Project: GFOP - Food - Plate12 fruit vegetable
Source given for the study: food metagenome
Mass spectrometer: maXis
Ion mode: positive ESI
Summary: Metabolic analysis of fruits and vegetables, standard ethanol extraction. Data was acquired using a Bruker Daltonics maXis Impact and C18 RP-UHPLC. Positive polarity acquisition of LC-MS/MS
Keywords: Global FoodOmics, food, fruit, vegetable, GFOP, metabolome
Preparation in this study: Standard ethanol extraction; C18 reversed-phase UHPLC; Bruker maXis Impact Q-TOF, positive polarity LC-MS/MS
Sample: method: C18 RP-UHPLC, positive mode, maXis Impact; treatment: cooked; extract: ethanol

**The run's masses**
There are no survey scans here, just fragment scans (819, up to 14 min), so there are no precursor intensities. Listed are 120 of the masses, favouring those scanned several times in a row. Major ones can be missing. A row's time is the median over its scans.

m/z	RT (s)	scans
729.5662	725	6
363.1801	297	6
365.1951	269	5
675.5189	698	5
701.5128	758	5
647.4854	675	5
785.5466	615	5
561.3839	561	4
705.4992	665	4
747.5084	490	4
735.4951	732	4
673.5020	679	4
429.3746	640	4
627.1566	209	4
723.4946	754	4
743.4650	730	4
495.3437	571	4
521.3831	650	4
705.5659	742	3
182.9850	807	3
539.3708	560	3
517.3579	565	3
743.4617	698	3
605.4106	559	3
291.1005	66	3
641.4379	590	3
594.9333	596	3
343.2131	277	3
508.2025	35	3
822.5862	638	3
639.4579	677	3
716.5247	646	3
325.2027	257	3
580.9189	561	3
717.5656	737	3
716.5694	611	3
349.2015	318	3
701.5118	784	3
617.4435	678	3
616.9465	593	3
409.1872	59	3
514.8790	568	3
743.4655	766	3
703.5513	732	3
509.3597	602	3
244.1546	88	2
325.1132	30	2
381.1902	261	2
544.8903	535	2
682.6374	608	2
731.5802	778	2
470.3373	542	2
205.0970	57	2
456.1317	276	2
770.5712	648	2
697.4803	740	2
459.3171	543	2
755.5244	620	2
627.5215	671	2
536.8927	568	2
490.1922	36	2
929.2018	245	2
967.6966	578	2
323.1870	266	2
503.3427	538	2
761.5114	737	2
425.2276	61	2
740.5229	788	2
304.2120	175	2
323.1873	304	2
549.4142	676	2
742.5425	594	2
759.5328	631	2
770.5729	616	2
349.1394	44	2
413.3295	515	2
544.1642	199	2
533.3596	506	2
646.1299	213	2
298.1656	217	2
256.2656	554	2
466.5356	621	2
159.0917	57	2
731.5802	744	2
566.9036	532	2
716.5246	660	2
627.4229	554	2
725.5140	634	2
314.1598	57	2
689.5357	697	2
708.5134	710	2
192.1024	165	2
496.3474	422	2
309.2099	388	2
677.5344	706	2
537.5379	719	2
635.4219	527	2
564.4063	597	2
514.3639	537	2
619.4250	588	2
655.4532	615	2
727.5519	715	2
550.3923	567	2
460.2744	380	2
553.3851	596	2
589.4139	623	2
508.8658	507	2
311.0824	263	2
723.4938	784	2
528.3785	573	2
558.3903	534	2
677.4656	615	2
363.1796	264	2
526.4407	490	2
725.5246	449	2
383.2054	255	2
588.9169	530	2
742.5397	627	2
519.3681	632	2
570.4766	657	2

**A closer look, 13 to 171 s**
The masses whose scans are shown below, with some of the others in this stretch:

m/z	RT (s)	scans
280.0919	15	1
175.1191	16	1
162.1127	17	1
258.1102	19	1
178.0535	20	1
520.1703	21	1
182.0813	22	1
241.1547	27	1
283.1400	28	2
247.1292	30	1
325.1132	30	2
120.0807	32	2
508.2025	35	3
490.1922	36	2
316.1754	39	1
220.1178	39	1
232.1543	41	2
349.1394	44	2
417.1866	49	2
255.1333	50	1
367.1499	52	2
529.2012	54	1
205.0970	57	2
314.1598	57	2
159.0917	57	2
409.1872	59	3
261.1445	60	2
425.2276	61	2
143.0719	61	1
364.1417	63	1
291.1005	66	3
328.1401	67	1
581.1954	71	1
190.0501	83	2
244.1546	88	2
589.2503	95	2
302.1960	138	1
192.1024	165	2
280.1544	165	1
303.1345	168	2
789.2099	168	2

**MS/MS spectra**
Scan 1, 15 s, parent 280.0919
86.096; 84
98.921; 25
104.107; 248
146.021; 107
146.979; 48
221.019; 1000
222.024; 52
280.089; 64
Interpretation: [M+Na]+ of C8H20NO6P; a weak lead is Glycero-3-phosphocholine, C[N+](C)(C)CCOP(=O)([O-])OCC(O)CO or something close to it. Estimated probability 0.63.
Candidates for C8H20NO6P [M+Na]+, with the chance of each:
Glycero-3-phosphocholine, C[N+](C)(C)CCOP(=O)([O-])OCC(O)CO 47%
beta-glycerylphosphocholine, C[N+](C)(C)CCOP(=O)([O-])OC(CO)CO 17%
other 36%

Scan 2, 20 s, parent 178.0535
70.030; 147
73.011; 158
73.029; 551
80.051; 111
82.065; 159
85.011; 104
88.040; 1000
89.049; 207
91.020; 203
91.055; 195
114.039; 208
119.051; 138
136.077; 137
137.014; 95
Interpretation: Best ion formula, uncertain: C6H12NO3S+. The call may need more than this one scan. Estimated probability 0.73.
Candidates for C6H11NO3S [M+H]+, with the chance of each:
S-(1-Propenyl)-cysteine sulfoxide, CC=C[S+]([O-])CC(N)C(=O)O 33%
other 67%

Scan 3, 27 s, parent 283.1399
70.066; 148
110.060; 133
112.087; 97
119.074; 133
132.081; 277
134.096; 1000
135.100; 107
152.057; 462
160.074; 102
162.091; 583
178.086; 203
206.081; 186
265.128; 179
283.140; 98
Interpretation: Ion C12H19N4O4+, likely [M+H]+ of C12H18N4O4; structure open. Estimated probability 0.87. Class: Carboxylic acids and derivatives. This scan alone may not settle the call.

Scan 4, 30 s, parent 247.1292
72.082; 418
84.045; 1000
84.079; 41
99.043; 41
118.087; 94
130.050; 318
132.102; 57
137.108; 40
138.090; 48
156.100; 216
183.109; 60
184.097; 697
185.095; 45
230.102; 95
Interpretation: [M+H]+ of C10H18N2O5; best candidate, uncertain: gamma-glutamylvaline, CC(C)C(NC(=O)CCC(N)C(=O)O)C(=O)O. Estimated probability 0.56.
Candidates for C10H18N2O5 [M+H]+, with the chance of each:
gamma-glutamylvaline, CC(C)C(NC(=O)CCC(N)C(=O)O)C(=O)O 56%
2-amino-5-[[(1S)-1-carboxybutyl]amino]-5-oxopentanoic acid, CCCC(NC(=O)CCC(N)C(=O)O)C(=O)O 4%
H-glu-val-oh, CC(C)C(NC(=O)C(N)CCC(=O)O)C(=O)O 3%
other 37%

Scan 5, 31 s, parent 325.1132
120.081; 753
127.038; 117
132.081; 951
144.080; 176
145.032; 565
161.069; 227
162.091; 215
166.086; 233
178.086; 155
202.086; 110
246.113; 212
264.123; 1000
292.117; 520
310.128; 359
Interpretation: Fragments with one fitting formula: 144.080 C10H10N+, 132.081 C9H10N+, 120.081 C8H10N+. Commonly read as 120.081 (phenylalanine immonium), though other structures fit.

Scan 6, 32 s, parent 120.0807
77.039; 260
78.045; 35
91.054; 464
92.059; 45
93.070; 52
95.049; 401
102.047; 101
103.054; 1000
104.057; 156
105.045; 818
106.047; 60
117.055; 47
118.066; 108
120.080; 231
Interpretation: The ion is C8H10N+. Estimated probability 1.00.

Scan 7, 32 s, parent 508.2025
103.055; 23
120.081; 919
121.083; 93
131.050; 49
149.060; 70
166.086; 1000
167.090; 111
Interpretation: Best ion formula, uncertain: C21H34NO13+. Another ion of the same compound would help confirm this. Estimated probability 0.70.

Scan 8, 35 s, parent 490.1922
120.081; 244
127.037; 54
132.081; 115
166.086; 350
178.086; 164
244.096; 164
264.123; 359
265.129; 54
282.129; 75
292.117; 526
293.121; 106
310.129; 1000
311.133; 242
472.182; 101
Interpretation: Ion C21H32NO12+, likely [M+H]+ of C21H31NO12; structure open. Estimated probability 0.99.
Candidates for C21H31NO12 [M+H]+, with the chance of each:
O=C(O)C(Cc1ccccc1)NCC1(O)OCC(O)C(OC2OC(CO)C(O)C(O)C2O)C1O 24%
O=C(O)C(Cc1ccccc1)NCC1(O)OC(CO)C(OC2OC(CO)C(O)C(O)C2O)C1O (in silico) 6%
other 70%

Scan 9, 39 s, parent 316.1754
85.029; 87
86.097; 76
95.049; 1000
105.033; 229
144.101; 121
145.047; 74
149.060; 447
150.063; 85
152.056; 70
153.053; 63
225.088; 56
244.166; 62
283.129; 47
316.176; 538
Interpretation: Best ion formula, uncertain: C15H26NO6+. The call may need more than this one scan. Estimated probability 0.81.

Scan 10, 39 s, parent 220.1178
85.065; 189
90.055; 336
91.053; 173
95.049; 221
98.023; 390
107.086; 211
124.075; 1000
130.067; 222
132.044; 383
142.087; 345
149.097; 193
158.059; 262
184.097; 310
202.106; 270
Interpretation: Likely pantothenic acid, CC(C)(CO)C(O)C(=O)NCCC(=O)O (C9H17NO5, [M+H]+). Estimated probability 0.78.
Candidates for C9H17NO5 [M+H]+, with the chance of each:
pantothenic acid, CC(C)(CO)C(O)C(=O)NCCC(=O)O 78%
3-[(3,5-dihydroxy-3-methylpentanoyl)amino]propanoic acid, CC(O)(CCO)CC(=O)NCCC(=O)O 3%
other 19%

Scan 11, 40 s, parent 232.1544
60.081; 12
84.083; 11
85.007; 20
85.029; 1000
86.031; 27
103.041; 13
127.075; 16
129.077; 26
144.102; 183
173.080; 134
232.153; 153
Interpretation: Lipid CAR 4:0 (C11H21NO4, [M+H]+), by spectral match. The spectrum gives chain length, not branching or attachment site.

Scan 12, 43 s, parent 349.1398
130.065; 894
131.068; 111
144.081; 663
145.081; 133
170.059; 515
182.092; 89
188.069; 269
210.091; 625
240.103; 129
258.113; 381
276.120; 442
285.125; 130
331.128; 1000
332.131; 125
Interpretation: Ion C17H21N2O6+, likely [M+H]+ of C17H20N2O6; structure open. Estimated probability 0.93.
Candidates for C17H20N2O6 [M+H]+, with the chance of each:
O=CC(O)C(O)CC(O)C1NC(C(=O)O)Cc2c1[nH]c1ccccc21 (in silico) 12%
other 88%

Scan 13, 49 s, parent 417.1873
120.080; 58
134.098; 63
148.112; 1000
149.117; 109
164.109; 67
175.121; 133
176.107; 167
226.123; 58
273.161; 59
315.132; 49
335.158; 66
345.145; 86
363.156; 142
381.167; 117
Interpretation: Mass differences fit 2 H2O to 381.167, 3 H2O to 363.156. Fragments with one fitting formula: 148.112 C10H14N+.

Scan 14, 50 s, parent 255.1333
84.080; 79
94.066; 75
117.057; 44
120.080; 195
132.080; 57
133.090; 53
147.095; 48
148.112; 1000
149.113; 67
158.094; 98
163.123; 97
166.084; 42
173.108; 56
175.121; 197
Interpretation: Ion C12H19N2O4+, likely [M+H]+ of C12H18N2O4; structure open. Estimated probability 0.88.

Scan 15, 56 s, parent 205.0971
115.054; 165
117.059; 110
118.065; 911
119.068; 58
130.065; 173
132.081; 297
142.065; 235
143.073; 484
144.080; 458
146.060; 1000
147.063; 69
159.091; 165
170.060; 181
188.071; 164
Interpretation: Level 2: Tryptophan | C11H12N2O2 | [M+H]+ | NC(Cc1c[nH]c2ccccc12)C(=O)O

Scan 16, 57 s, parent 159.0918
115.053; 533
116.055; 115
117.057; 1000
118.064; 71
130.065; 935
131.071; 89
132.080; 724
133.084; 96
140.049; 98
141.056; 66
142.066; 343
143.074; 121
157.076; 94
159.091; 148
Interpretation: Ion C10H11N2+, likely [M+H]+ of C10H10N2; structure open. Estimated probability 0.94.
Candidates for C10H10N2 [M+H]+, with the chance of each:
1,2,3,4-tetrahydropyrrolo[2,3-b]indole, c1ccc2c3c([nH]c2c1)NCC3 39%
3-(aziridin-2-yl)-1H-indole, c1ccc2c(C3CN3)c[nH]c2c1 10%
2-(1H-indol-3-yl)ethanimine, N=CCc1c[nH]c2ccccc12 6%
other 45%

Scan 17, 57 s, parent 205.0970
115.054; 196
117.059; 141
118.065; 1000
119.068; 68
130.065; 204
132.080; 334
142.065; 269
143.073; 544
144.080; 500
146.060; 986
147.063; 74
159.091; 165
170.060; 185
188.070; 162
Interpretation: Neutral formula C11H12N2O2 ([M+H]+); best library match Tryptophan, SMILES NC(Cc1c[nH]c2ccccc12)C(=O)O.

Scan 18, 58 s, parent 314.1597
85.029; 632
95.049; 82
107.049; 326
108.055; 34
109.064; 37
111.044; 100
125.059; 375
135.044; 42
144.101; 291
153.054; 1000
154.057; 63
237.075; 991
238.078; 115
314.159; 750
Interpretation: Ion C15H24NO6+, likely [M+H]+ of C15H23NO6; structure open. Estimated probability 0.85.

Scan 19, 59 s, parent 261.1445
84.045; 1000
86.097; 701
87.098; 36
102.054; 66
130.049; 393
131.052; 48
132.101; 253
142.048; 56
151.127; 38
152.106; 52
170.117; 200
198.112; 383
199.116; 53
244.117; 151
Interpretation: Level 2: gamma-Glutamylleucine | C11H20N2O5 | [M+H]+ | C(=O)(O)C(CC(C)C)NC(=O)CCC(N)C(=O)O Stereochemistry is not determined.

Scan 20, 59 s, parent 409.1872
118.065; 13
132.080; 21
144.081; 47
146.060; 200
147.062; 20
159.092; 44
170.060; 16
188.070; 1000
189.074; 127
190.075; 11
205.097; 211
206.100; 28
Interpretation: Appears at about the same time as scan 15, and together they fit one molecule, C11H12N2O2, as [M+H]+ there and [2M+H]+ here. The ion is then C22H25N4O4+.

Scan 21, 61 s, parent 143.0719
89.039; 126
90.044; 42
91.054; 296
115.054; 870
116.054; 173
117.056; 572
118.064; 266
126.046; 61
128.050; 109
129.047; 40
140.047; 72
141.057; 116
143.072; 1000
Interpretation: Mass differences fit 3 H2O to 89.039. Fragments with one fitting formula: 128.050 C9H6N+, 115.054 C9H7+, 91.054 C7H7+, 89.039 C7H5+. Commonly read as 91.054 (benzyl or tropylium), though other structures fit.

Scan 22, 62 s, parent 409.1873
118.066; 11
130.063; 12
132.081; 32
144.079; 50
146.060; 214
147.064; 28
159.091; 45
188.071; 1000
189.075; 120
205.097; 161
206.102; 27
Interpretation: Appears at about the same time as scan 15, and together they fit one molecule, C11H12N2O2, as [M+H]+ there and [2M+H]+ here. So this ion is probably C22H25N4O4+.

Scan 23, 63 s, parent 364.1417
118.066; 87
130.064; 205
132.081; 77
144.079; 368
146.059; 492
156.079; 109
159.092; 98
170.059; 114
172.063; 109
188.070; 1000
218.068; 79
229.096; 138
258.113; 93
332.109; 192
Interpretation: Fragments with one fitting formula: 132.081 C9H10N+, 118.066 C8H8N+.

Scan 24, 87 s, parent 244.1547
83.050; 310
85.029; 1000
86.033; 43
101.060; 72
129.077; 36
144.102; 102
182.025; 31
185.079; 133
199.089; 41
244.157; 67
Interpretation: [M]+ of CAR 5:1, C12H22NO4; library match, given at the level the spectrum supports.

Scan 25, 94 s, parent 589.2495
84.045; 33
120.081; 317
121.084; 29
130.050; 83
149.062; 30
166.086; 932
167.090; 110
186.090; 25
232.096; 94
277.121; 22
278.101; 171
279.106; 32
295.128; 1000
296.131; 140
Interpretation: The ion is C28H37N4O10+. Estimated probability 1.00.

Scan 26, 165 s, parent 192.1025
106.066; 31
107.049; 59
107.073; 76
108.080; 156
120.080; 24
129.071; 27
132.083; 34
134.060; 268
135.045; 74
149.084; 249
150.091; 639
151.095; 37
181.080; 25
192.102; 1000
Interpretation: The ion is C11H14NO2+. Estimated probability 1.00.

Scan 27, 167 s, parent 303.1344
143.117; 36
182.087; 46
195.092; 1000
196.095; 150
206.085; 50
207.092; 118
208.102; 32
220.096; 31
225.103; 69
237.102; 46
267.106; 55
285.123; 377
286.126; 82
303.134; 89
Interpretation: [M+H]+ of C16H18N2O4; best candidate, uncertain: Aspergillspin B, OCC(O)C(O)CC(O)c1nccc2c1[nH]c1ccccc12. Estimated probability 0.63. Class: Harmala alkaloids.
Candidates for C16H18N2O4 [M+H]+, with the chance of each:
Aspergillspin B, OCC(O)C(O)CC(O)c1nccc2c1[nH]c1ccccc12 63%
other 37%

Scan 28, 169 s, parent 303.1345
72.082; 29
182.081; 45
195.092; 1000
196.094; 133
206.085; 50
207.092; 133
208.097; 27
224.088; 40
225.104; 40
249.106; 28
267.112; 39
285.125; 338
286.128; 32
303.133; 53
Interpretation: [M+H]+ of C16H18N2O4; best candidate, uncertain: Aspergillspin B, OCC(O)C(O)CC(O)c1nccc2c1[nH]c1ccccc12. Estimated probability 0.63.
Candidates for C16H18N2O4 [M+H]+, with the chance of each:
Aspergillspin B, OCC(O)C(O)CC(O)c1nccc2c1[nH]c1ccccc12 63%
other 37%

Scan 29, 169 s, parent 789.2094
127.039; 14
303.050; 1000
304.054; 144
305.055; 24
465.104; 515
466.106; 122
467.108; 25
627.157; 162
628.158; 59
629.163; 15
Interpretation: The ion is C33H41O22+. Estimated probability 0.99.

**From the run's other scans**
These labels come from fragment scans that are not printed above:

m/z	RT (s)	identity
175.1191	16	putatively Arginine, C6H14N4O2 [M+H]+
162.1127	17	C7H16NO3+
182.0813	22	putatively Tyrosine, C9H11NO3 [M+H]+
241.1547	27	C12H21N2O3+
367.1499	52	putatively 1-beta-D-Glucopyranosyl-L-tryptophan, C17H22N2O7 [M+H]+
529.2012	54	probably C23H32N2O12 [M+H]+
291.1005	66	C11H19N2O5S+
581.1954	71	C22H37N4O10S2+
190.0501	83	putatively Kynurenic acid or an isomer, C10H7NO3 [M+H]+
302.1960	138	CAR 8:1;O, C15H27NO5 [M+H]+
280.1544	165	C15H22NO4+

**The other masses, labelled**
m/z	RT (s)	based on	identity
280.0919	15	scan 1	tentatively Glycero-3-phosphocholine or an isomer, C8H20NO6P [M+Na]+
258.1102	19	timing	probably [M+H]+ of the molecule that gives 280.0919 (tentatively Glycero-3-phosphocholine or an isomer)
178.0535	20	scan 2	tentatively C6H12NO3S+
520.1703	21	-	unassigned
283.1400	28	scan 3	probably C12H18N4O4 [M+H]+
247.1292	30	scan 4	tentatively gamma-glutamylvaline, C10H18N2O5 [M+H]+
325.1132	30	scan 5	unassigned
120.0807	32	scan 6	C8H10N+
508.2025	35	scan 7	tentatively C21H34NO13+
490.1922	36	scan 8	probably C21H31NO12 [M+H]+
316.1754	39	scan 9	tentatively C15H26NO6+
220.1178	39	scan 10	likely pantothenic acid, C9H17NO5 [M+H]+
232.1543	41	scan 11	putatively CAR 4:0, C11H21NO4 [M+H]+
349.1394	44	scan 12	probably C17H20N2O6 [M+H]+
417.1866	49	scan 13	unassigned
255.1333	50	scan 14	probably C12H18N2O4 [M+H]+
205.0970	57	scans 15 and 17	putatively Tryptophan, C11H12N2O2 [M+H]+
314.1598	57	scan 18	probably C15H23NO6 [M+H]+
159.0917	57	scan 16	probably C10H10N2 [M+H]+
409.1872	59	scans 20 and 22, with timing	probably [2M+H]+ of the molecule that gives 205.0970 (putatively Tryptophan)
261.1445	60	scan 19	putatively gamma-Glutamylleucine or an isomer, C11H20N2O5 [M+H]+
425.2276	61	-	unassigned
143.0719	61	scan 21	unassigned
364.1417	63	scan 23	unassigned
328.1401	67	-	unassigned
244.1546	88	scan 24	putatively CAR 5:1, C12H22NO4 [M]+
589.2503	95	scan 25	C28H37N4O10+
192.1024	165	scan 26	C11H14NO2+
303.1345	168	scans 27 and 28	tentatively Aspergillspin B, C16H18N2O4 [M+H]+
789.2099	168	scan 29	C33H41O22+

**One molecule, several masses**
- At 15 s, 2 masses probably come from one molecule, tentatively Glycero-3-phosphocholine or an isomer (C8H20NO6P): 280.0919 [M+Na]+ and 258.1102 [M+H]+.
- At 57 s, 2 masses probably come from one molecule, putatively Tryptophan (C11H12N2O2): 205.0970 [M+H]+ and 409.1872 [2M+H]+.